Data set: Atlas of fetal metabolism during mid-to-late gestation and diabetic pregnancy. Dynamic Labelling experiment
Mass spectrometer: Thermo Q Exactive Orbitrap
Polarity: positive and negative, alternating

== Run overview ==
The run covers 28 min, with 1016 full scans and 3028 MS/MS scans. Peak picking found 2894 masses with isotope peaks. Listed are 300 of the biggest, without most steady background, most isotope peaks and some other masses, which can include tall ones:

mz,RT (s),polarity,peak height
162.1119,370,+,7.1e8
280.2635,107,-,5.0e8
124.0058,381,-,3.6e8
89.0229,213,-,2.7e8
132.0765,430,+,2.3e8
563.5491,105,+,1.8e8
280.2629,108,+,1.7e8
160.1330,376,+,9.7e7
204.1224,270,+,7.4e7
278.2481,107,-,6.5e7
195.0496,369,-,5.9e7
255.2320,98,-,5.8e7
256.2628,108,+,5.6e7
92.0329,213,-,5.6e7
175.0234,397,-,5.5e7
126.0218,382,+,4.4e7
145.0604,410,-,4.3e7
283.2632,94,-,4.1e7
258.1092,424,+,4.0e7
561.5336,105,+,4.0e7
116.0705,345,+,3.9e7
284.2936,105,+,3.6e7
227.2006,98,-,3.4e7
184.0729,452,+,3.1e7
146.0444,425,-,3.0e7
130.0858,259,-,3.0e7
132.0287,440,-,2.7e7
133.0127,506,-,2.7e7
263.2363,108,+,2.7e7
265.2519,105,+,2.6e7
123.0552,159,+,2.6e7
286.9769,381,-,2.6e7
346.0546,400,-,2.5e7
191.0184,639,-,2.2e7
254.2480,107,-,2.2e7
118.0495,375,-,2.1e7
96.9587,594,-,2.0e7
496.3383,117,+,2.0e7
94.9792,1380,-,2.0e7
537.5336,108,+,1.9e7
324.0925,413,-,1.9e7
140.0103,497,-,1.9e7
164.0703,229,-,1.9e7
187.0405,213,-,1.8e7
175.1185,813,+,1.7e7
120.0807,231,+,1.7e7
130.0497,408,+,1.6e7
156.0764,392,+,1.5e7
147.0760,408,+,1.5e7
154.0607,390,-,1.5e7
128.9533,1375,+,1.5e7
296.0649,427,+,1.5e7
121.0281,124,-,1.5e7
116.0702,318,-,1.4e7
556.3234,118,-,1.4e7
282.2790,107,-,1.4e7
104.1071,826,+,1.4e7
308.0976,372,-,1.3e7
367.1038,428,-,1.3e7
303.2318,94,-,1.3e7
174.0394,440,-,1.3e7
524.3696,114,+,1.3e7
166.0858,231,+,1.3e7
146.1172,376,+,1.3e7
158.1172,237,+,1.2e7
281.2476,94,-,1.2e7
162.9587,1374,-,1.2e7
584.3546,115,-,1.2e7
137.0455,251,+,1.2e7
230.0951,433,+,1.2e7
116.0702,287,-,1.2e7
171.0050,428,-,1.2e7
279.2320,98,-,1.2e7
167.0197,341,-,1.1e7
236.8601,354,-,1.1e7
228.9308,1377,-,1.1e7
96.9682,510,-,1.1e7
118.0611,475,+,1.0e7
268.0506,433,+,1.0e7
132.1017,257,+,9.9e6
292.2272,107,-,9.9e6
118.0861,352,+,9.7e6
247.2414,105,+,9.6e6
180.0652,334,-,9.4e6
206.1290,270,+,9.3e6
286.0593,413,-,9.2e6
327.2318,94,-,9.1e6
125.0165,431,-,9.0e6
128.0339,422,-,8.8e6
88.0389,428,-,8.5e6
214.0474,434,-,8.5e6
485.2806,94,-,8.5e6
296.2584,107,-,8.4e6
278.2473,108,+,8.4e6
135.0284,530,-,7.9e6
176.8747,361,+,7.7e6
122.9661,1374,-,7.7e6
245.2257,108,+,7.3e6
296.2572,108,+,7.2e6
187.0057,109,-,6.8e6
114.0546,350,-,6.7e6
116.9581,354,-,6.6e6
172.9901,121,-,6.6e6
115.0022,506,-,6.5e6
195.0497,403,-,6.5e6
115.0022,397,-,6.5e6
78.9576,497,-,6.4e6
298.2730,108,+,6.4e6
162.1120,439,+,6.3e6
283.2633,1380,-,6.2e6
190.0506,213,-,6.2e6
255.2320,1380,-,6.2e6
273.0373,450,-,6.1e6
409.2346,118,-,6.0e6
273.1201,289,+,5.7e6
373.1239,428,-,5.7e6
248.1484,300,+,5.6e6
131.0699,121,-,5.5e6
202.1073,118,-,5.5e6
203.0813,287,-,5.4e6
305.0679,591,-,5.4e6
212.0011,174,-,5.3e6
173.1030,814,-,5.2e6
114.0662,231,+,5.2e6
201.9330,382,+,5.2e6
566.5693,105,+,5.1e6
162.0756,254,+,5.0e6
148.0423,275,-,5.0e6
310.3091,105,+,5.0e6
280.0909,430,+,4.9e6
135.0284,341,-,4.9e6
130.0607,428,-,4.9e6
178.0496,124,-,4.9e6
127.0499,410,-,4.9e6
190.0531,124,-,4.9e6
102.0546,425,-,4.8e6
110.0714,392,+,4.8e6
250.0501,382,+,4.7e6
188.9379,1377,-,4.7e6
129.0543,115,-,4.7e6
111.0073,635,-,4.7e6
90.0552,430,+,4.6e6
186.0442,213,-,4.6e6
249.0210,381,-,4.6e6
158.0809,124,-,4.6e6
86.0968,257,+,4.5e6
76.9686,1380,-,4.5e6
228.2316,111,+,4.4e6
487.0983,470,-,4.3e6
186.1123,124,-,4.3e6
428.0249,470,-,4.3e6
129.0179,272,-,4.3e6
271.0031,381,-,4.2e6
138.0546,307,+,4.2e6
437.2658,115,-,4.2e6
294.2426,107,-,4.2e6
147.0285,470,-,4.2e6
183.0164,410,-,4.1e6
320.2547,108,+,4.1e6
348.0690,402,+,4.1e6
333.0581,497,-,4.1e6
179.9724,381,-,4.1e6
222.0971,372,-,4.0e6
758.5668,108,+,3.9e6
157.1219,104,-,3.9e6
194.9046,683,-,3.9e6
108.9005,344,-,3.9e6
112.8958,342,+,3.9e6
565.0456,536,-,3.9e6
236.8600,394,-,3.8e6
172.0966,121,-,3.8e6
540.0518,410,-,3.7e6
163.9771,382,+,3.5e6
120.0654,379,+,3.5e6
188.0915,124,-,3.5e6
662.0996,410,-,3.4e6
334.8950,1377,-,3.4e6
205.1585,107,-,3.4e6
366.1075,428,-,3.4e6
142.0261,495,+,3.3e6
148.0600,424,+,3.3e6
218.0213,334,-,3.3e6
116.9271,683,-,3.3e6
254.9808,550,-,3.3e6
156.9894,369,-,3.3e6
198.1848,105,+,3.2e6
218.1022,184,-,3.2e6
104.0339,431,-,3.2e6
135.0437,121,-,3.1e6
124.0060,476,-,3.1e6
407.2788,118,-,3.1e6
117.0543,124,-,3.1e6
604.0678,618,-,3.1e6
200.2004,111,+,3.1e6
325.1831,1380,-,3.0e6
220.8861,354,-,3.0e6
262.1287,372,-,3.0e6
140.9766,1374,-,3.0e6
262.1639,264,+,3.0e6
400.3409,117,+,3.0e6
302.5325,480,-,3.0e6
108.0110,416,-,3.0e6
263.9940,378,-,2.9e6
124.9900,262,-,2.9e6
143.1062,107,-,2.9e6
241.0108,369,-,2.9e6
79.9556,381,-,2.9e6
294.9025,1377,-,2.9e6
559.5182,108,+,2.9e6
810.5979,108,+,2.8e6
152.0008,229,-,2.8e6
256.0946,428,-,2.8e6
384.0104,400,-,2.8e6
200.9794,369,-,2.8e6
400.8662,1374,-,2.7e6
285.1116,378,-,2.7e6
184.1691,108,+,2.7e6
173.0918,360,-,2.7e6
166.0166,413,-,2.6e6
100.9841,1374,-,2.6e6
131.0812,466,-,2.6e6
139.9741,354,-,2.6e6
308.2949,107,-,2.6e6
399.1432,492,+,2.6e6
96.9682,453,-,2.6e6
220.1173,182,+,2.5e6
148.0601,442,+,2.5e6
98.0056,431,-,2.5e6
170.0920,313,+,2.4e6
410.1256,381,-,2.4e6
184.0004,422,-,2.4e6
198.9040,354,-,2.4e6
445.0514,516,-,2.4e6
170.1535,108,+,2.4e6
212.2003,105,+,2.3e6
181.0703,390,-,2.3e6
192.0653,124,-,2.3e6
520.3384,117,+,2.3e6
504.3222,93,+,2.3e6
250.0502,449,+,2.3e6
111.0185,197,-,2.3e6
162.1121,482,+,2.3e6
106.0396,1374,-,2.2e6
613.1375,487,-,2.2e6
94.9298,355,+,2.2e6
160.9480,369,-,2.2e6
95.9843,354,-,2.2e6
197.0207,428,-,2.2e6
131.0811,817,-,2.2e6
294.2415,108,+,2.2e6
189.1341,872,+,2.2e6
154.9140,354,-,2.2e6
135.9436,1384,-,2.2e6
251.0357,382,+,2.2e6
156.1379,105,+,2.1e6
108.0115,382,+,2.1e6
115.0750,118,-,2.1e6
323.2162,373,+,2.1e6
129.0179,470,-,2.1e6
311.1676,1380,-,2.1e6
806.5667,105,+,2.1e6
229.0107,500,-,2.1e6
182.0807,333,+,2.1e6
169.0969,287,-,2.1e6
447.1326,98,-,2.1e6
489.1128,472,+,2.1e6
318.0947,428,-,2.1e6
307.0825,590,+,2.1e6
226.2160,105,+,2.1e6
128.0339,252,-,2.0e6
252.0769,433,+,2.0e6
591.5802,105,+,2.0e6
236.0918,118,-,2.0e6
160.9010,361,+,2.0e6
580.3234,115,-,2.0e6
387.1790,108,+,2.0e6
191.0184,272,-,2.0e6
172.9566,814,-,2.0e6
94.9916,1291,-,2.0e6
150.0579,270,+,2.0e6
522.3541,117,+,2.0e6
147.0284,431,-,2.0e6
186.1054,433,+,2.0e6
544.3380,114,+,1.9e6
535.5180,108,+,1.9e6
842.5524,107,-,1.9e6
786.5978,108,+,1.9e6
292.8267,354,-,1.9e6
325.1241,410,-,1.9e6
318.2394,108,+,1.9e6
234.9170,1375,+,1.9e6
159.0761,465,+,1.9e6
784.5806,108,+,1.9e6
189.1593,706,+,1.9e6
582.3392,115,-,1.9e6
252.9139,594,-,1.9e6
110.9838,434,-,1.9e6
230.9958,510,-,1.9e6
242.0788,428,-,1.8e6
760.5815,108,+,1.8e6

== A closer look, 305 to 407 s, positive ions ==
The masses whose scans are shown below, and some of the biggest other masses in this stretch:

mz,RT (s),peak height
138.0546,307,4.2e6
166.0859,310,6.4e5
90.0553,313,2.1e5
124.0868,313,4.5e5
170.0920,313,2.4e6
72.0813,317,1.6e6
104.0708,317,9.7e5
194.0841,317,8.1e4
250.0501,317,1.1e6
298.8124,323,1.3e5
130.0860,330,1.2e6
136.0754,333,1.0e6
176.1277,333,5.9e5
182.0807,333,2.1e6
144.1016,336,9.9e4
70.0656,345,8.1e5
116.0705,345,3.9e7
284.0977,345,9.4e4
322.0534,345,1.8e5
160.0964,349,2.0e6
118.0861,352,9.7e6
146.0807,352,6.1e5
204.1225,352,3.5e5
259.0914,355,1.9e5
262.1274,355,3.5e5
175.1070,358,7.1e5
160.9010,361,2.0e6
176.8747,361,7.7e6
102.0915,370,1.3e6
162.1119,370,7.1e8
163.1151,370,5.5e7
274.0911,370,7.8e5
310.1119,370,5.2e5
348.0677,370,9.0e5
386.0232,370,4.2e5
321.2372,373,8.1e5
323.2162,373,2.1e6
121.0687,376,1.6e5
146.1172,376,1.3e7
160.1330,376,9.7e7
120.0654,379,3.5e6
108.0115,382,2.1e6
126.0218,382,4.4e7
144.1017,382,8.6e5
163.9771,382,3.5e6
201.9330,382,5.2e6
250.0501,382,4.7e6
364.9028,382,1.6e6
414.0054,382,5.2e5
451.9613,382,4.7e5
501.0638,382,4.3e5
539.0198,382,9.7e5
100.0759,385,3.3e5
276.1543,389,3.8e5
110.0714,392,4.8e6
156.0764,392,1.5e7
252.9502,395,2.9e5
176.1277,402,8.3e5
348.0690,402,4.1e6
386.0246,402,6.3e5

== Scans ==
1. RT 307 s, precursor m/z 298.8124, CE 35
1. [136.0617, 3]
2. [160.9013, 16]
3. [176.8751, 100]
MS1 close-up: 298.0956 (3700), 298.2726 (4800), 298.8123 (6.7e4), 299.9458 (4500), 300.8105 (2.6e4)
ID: Likely inorganic or metal-containing ion. (p = 0.65)

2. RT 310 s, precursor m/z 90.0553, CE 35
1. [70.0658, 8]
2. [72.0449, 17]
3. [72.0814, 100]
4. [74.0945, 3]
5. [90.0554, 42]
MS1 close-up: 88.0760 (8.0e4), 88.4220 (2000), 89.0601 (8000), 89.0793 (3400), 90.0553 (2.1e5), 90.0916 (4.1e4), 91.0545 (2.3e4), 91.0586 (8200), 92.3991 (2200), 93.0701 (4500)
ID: The ion is C3H8NO2+.

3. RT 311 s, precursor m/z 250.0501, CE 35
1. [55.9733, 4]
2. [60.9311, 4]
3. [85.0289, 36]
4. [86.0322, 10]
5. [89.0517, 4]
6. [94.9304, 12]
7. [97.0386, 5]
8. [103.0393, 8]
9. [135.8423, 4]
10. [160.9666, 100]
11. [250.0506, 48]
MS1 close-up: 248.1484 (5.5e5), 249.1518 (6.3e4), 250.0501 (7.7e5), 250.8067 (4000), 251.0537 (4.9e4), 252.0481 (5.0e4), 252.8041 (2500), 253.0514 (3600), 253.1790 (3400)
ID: The ion is C7H17KNO4S+. This ion alone may not settle the call. (p = 0.98).
Peak formulas, by exact mass:
- 250.0506 C7H17KNO4S+ (precursor)
- 160.9666 C3H6KO3S+ (loss of C4H11NO)
- 103.0393 C4H7O3+
- 85.0289 C4H5O2+

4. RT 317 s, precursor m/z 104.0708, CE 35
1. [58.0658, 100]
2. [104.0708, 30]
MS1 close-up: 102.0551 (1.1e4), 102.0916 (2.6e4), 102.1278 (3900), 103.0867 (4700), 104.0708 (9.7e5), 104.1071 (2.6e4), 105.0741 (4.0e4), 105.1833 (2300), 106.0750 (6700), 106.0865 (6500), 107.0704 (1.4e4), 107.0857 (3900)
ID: C4H10NO2+; most likely C4H9NO2 as [M+H]+. No structure assigned. This scan alone may not settle the call. (p = 0.91).
Peak formulas, by exact mass:
- 104.0708 C4H10NO2+ (precursor)
- 58.0658 C3H8N+ (loss of CH2O2)
Ranked candidates for C4H9NO2 [M+H]+:
- 0.07 2-aminobutyric acid, CCC(N)C(=O)O
- 0.05 3-aminoisobutanoic acid, CC(CN)C(=O)O
- 0.03 N-Methyl-alanine, CNC(C)C(=O)O
- 0.85 not listed

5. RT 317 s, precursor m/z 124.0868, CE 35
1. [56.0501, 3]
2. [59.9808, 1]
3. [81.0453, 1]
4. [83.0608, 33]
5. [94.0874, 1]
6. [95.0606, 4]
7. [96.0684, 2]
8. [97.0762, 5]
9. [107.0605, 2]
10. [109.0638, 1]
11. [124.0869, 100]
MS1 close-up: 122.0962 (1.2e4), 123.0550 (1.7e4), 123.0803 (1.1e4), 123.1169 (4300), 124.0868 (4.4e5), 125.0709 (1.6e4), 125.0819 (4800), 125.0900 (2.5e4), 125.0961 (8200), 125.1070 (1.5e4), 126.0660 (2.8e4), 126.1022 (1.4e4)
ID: The ion is C6H10N3+. (p = 1.00).
Peak formulas, by exact mass:
- 124.0869 C6H10N3+ (precursor)
- 107.0605 C6H7N2+ (loss of NH3)
- 97.0762 C5H9N2+ (loss of HCN)
- 95.0606 C5H7N2+ (loss of CH3N)
- 83.0608 C4H7N2+ (loss of C2H3N)
- 56.0501 C3H6N+ (loss of C3H4N2)

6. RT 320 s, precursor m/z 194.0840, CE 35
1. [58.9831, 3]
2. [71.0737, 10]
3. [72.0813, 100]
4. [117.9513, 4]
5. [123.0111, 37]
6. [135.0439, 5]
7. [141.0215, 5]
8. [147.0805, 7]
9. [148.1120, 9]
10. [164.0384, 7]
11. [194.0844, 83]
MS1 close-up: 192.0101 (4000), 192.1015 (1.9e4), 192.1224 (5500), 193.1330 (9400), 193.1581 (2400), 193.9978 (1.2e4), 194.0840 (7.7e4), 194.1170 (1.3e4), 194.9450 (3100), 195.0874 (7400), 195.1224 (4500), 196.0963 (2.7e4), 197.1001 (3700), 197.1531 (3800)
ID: Tentative composition C7H16NO3S+. (p = 0.77).
Peak formulas, by exact mass:
- 194.0844 C7H16NO3S+ (precursor)
- 164.0384 C5H10NO3S+ (loss of C2H6)
- 123.0111 C3H7O3S+ (loss of C4H9N)
- 72.0813 C4H10N+

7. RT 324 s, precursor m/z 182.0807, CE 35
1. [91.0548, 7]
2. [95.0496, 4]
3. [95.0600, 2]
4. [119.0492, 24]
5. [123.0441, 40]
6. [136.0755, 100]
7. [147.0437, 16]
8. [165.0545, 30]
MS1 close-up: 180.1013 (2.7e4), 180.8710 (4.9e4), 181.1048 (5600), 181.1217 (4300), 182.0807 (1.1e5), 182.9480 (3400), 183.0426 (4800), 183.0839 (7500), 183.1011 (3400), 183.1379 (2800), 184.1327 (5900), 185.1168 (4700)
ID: Best structure, with high confidence: Tyrosine, NC(Cc1ccc(O)cc1)C(=O)O (C9H11NO3, [M+H]+). (p = 0.91). Class: Carboxylic acids and derivatives.
Peak formulas, by exact mass:
- 165.0545 C9H9O3+ (loss of NH3)
- 147.0437 C9H7O2+ (loss of H2O + NH3)
- 136.0755 C8H10NO+ tyrosine immonium
- 123.0441 C7H7O2+ (loss of C2H5NO)
- 119.0492 C8H7O+ (loss of CH5NO2)
- 95.0496 C6H7O+ from *c1ccc(O)cc1
- 91.0548 C7H7+ benzyl/tropylium
Ranked candidates for C9H11NO3 [M+H]+:
- 0.91 Tyrosine, NC(Cc1ccc(O)cc1)C(=O)O
- 0.09 not listed

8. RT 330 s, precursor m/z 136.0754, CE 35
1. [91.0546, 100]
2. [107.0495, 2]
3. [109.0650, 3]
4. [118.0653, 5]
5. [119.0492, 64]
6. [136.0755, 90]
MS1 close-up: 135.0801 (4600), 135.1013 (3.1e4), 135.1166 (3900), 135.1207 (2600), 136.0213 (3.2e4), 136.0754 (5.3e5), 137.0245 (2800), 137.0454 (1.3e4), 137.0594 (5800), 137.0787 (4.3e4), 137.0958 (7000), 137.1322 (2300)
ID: Comes out with scan 7, which has this ion among its fragments, so it may be a piece formed before the scan. Without that clue: The ion is C8H10NO+. (p = 1.00).
Peak formulas, by exact mass:
- 136.0755 C8H10NO+ (precursor)
- 119.0492 C8H7O+ (loss of NH3)
- 118.0653 C8H8N+ (loss of H2O)
- 91.0546 C7H7+ (loss of CH3NO)

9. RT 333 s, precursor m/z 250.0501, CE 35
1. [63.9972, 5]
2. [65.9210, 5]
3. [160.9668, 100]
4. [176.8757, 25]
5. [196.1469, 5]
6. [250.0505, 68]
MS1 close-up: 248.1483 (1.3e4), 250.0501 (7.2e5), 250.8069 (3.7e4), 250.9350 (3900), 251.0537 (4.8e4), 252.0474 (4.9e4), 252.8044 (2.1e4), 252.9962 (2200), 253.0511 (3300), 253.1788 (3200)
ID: Likely inorganic or metal-containing ion. (p = 0.65)

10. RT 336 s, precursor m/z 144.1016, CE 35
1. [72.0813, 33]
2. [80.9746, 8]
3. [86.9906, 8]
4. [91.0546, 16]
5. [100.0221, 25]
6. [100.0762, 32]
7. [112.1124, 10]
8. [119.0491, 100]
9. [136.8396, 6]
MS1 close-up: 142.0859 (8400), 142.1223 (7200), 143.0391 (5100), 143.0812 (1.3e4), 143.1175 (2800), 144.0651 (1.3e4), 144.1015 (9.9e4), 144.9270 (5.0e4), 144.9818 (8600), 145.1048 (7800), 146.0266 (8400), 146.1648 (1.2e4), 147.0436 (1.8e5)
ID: The ion is C7H14NO2+. Some main peaks are unassigned, so the spectrum may be mixed.

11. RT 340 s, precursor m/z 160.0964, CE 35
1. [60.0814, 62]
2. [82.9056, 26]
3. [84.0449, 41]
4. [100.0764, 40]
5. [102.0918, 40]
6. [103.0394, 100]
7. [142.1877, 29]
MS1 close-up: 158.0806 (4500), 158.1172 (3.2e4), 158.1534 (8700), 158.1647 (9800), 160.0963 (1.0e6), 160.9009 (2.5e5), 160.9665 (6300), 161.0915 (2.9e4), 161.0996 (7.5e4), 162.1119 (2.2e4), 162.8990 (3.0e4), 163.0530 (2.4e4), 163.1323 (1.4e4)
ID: The ion is C7H14NO3+. (p = 0.99).
Peak formulas, by exact mass:
- 103.0394 C4H7O3+ (loss of C3H7N)
- 102.0918 C5H12NO+ (loss of C2H2O2)
- 100.0764 C5H10NO+ (loss of C2H4O2)
- 84.0449 C4H6NO+ (loss of C3H8O2)
- 60.0814 C3H10N+

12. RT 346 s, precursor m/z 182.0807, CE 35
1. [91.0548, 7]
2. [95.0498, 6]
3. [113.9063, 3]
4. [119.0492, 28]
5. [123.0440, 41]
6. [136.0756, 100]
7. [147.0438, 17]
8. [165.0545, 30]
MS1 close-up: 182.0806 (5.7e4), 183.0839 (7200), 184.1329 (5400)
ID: Best structure, with high confidence: Tyrosine, NC(Cc1ccc(O)cc1)C(=O)O (C9H11NO3, [M+H]+). (p = 0.92). Class: Carboxylic acids and derivatives.
Peak formulas, by exact mass:
- 165.0545 C9H9O3+ (loss of NH3)
- 147.0438 C9H7O2+ (loss of H2O + NH3)
- 136.0756 C8H10NO+ tyrosine immonium
- 123.0440 C7H7O2+ (loss of C2H5NO)
- 119.0492 C8H7O+ (loss of CH5NO2)
- 95.0498 C6H7O+ from *c1ccc(O)cc1
- 91.0548 C7H7+ benzyl/tropylium
Ranked candidates for C9H11NO3 [M+H]+:
- 0.92 Tyrosine, NC(Cc1ccc(O)cc1)C(=O)O
- 0.08 not listed

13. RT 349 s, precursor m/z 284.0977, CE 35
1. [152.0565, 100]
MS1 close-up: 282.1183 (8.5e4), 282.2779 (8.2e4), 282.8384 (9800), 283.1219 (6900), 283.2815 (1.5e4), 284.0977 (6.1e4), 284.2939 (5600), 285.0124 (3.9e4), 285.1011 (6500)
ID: C10H14N5O5+; most likely C10H13N5O5 as [M+H]+. No structure assigned. (p = 0.77).
Peak formulas, by exact mass:
- 152.0565 C5H6N5O+
Ranked candidates for C10H13N5O5 [M+H]+:
- 0.32 Guanosine, Nc1nc2c(ncn2C2OC(CO)C(O)C2O)c(=O)[nH]1
- 0.06 Crotonoside, Nc1nc(O)nc2c1ncn2C1OC(CO)C(O)C1O
- 0.62 not listed

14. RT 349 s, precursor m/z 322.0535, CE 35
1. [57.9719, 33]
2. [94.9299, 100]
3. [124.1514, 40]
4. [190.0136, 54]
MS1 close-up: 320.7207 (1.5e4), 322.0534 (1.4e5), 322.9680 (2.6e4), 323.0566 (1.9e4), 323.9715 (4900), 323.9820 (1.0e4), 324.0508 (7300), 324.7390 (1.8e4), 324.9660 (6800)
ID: Comes out with scan 13, and the two masses fit one molecule, C10H13N5O5, as [M+H]+ there and [M+K]+ here. That would make the ion C10H13KN5O5+.

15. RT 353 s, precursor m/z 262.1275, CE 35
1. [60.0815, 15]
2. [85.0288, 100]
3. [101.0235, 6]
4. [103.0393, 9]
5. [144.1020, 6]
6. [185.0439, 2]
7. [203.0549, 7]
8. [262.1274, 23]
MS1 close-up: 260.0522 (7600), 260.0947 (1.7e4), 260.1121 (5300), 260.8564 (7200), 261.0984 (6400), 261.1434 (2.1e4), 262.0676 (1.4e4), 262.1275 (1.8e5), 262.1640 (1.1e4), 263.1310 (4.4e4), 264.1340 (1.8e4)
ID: C11H19NO6, seen as [M+H]+: CAR 4:1;O2.
Peak formulas, by exact mass:
- 262.1274 C11H20NO6+ (precursor)
- 203.0549 C8H11O6+ (loss of C3H9N)
- 185.0439 C8H9O5+
- 144.1020 C7H14NO2+
- 103.0393 C4H7O3+
- 101.0235 C4H5O3+
- 85.0288 C4H5O2+
- 60.0815 C3H10N+

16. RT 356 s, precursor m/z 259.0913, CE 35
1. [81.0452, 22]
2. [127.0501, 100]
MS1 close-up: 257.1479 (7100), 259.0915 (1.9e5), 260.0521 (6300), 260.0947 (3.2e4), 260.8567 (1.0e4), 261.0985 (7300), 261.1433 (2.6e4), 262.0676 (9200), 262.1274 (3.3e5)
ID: Tentative composition C10H15N2O6+. (p = 0.76).
Peak formulas, by exact mass:
- 127.0501 C5H7N2O2+
- 81.0452 C4H5N2+

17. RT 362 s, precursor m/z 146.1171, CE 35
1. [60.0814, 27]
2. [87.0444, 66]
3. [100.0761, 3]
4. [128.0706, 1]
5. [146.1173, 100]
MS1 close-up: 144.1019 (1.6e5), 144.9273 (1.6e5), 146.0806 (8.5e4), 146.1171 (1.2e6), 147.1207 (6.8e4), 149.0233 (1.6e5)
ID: The ion is C7H16NO2+. (p = 1.00).
Peak formulas, by exact mass:
- 146.1173 C7H16NO2+ (precursor)
- 100.0761 C5H10NO+ (loss of C2H6O)
- 87.0444 C4H7O2+ (loss of C3H9N)
- 60.0814 C3H10N+ (loss of C4H6O2)

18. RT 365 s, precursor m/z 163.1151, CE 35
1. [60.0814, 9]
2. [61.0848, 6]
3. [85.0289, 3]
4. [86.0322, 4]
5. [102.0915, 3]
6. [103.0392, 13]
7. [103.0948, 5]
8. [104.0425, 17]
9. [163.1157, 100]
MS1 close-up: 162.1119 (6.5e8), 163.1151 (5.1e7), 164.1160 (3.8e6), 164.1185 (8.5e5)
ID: The ion is C7H16NO3+. The selected precursor is its M+1 isotope peak.

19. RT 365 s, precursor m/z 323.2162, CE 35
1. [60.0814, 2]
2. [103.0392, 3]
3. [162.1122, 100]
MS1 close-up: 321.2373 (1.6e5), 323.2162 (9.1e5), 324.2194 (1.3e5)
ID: The ion is C14H31N2O6+. (p = 1.00).
Peak formulas, by exact mass:
- 162.1122 C7H16NO3+

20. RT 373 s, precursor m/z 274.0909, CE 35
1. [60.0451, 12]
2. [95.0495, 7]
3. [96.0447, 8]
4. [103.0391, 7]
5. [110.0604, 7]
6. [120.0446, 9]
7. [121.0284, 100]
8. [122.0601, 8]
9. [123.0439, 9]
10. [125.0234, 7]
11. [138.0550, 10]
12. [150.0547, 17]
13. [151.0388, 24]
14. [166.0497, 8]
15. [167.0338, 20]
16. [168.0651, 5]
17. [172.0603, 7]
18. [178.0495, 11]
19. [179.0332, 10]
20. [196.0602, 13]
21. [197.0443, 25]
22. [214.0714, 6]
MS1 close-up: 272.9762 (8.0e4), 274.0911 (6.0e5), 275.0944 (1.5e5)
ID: C11H16NO7+; most likely C11H19NO9 as [M+H-2H2O]+. No structure assigned. (p = 0.91).
Peak formulas, by exact mass:
- 214.0714 C9H12NO5+ (loss of C2H4O2)
- 197.0443 C9H9O5+ (loss of C2H7NO2)
- 196.0602 C9H10NO4+ (loss of C2H6O3)
- 179.0332 C9H7O4+
- 178.0495 C9H8NO3+
- 172.0603 C7H10NO4+
- 168.0651 C8H10NO3+
- 167.0338 C8H7O4+
- 166.0497 C8H8NO3+
- 151.0388 C8H7O3+
- 150.0547 C8H8NO2+
- 138.0550 C7H8NO2+
- 125.0234 C6H5O3+
- 123.0439 C7H7O2+
- 122.0601 C7H8NO+
- 121.0284 C7H5O2+
- 120.0446 C7H6NO+
- 110.0604 C6H8NO+
- 103.0391 C4H7O3+
- 96.0447 C5H6NO+
- 95.0495 C6H7O+
- 60.0451 C2H6NO+

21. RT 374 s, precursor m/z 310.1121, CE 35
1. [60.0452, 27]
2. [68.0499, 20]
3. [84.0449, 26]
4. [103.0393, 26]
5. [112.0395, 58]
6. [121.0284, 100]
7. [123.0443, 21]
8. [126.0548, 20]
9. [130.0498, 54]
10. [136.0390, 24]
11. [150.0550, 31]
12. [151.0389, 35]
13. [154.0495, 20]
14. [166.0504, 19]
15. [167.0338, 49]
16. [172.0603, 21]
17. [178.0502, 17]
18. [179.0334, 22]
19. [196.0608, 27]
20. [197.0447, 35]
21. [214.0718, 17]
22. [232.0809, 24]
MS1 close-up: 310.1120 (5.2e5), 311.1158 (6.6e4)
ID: Comes out with scan 20, and together they fit one molecule, C11H19NO9, as [M+H-2H2O]+ there and [M+H]+ here. That would make the ion C11H20NO9+.
Peak formulas, by exact mass:
- 232.0809 C9H14NO6+ (loss of C2H6O3)
- 214.0718 C9H12NO5+
- 197.0447 C9H9O5+
- 196.0608 C9H10NO4+
- 179.0334 C9H7O4+
- 178.0502 C9H8NO3+
- 172.0603 C7H10NO4+
- 167.0338 C8H7O4+
- 166.0504 C8H8NO3+
- 154.0495 C7H8NO3+
- 151.0389 C8H7O3+
- 150.0550 C8H8NO2+
- 136.0390 C7H6NO2+
- 130.0498 C5H8NO3+
- 126.0548 C6H8NO2+
- 123.0443 C7H7O2+
- 121.0284 C7H5O2+
- 112.0395 C5H6NO2+
- 103.0393 C4H7O3+
- 84.0449 C4H6NO+
- 68.0499 C4H6N+
- 60.0452 C2H6NO+

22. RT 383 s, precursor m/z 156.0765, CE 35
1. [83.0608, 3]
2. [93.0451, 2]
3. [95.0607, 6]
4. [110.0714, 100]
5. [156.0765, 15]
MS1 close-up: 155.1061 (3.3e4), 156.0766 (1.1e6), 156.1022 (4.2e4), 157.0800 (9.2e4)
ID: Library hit: histidine; C6H9N3O2; [M+H]+; NC(Cc1cnc[nH]1)C(=O)O.
Peak formulas, by exact mass:
- 156.0765 C6H10N3O2+ (precursor)
- 110.0714 C5H8N3+ histidine immonium
- 95.0607 C5H7N2+ (loss of CH3NO2)
- 93.0451 C5H5N2+ (loss of CH5NO2)
- 83.0608 C4H7N2+ from *Cc1cnc[nH]1

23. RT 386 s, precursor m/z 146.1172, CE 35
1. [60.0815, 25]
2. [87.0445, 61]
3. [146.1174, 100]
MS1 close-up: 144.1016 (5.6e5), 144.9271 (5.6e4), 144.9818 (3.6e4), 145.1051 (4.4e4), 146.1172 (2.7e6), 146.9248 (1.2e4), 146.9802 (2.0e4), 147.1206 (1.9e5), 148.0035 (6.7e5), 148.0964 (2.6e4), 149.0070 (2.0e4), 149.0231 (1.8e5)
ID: The ion is C7H16NO2+. (p = 1.00).
Peak formulas, by exact mass:
- 146.1174 C7H16NO2+ (precursor)
- 87.0445 C4H7O2+ (loss of C3H9N)
- 60.0815 C3H10N+ (loss of C4H6O2)

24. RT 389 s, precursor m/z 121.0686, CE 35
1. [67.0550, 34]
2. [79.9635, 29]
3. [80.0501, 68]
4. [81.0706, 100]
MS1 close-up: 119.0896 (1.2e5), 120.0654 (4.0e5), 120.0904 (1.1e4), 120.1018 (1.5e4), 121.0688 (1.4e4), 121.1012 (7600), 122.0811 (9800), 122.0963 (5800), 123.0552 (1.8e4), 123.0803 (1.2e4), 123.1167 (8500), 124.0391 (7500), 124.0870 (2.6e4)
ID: Tentative composition C4H10NO3+. The selected precursor is its M+1 isotope peak.

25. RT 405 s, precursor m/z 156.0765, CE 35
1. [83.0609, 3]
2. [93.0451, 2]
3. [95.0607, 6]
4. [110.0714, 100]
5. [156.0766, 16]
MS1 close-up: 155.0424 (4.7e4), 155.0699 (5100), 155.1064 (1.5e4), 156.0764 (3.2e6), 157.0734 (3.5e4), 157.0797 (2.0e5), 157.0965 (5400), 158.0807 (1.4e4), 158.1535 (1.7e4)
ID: Best structure, with high confidence: histidine, NC(Cc1c[nH]cn1)C(=O)O (C6H9N3O2, [M+H]+). (p = 0.91).
Peak formulas, by exact mass:
- 156.0766 C6H10N3O2+ (precursor)
- 110.0714 C5H8N3+ histidine immonium
- 95.0607 C5H7N2+ (loss of CH3NO2)
Ranked candidates for C6H9N3O2 [M+H]+:
- 0.91 histidine, NC(Cc1c[nH]cn1)C(=O)O
- 0.09 not listed

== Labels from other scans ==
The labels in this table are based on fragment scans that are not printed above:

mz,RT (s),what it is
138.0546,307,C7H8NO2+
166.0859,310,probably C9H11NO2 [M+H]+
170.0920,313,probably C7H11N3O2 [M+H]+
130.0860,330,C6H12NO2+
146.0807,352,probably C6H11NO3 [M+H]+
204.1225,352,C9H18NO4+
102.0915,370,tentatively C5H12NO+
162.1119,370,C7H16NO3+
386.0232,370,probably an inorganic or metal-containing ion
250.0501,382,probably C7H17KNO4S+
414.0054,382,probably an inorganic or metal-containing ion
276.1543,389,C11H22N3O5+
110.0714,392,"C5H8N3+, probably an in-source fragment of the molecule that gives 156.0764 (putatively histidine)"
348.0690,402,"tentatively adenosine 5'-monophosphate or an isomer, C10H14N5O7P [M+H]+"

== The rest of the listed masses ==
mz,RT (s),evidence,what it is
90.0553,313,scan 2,probably C3H8NO2+
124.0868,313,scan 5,C6H10N3+
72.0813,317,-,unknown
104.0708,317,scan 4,probably C4H9NO2 [M+H]+
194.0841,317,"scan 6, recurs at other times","tentatively C7H16NO3S+ (perhaps background, or a peak's tail)"
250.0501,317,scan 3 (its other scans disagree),probably C7H17KNO4S+
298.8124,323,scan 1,probably an inorganic or metal-containing ion
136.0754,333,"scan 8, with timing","C8H10NO+, probably an in-source fragment of the molecule that gives 182.0807 (Tyrosine)"
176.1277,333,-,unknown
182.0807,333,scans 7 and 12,"Tyrosine, C9H11NO3 [M+H]+"
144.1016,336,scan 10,probably C7H14NO2+ (the spectrum may be mixed)
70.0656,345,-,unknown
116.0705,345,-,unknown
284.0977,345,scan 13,probably C10H13N5O5 [M+H]+
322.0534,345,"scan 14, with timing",probably [M+K]+ of the molecule that gives 284.0977 (C10H13N5O5)
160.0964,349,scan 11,C7H14NO3+
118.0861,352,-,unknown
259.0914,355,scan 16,tentatively C10H15N2O6+
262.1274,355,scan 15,"putatively CAR 4:1;O2, C11H19NO6 [M+H]+"
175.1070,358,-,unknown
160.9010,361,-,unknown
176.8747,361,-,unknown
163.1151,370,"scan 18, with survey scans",probably an isotope peak of 162.1119
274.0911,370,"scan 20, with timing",probably [M+H-2H2O]+ of the molecule that gives 310.1119 (C11H19NO9)
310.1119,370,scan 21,probably C11H19NO9 [M+H]+
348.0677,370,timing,probably [M+K]+ of the molecule that gives 310.1119 (C11H19NO9)
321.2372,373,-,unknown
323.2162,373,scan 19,C14H31N2O6+
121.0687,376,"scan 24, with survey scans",probably an isotope peak of 120.0654
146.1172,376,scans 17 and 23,C7H16NO2+
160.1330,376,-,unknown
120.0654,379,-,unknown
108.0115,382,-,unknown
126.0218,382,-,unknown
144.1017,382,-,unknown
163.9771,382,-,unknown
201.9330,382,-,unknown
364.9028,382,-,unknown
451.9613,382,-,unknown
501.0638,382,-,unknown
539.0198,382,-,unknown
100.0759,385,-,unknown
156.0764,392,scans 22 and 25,"putatively histidine, C6H9N3O2 [M+H]+"
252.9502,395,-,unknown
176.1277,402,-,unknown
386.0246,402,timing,probably [M+K]+ of the molecule that gives 348.0690 (tentatively adenosine 5'-monophosphate or an isomer)

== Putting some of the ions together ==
- At 333 s, 2 masses probably come from one molecule, Tyrosine (C9H11NO3): 182.0807 [M+H]+ and 136.0754 fragment.
- At 345 s, 2 masses probably come from one molecule, C10H13N5O5: 284.0977 [M+H]+ and 322.0534 [M+K]+.
- At 370 s, 3 masses probably come from one molecule, C11H19NO9: 310.1119 [M+H]+, 348.0677 [M+K]+ and 274.0911 [M+H-2H2O]+.
- At 392 s, 2 masses probably come from one molecule, putatively histidine (C6H9N3O2): 156.0764 [M+H]+ and 110.0714 fragment.
- At 402 s, 2 masses probably come from one molecule, tentatively adenosine 5'-monophosphate or an isomer (C10H14N5O7P): 348.0690 [M+H]+ and 386.0246 [M+K]+.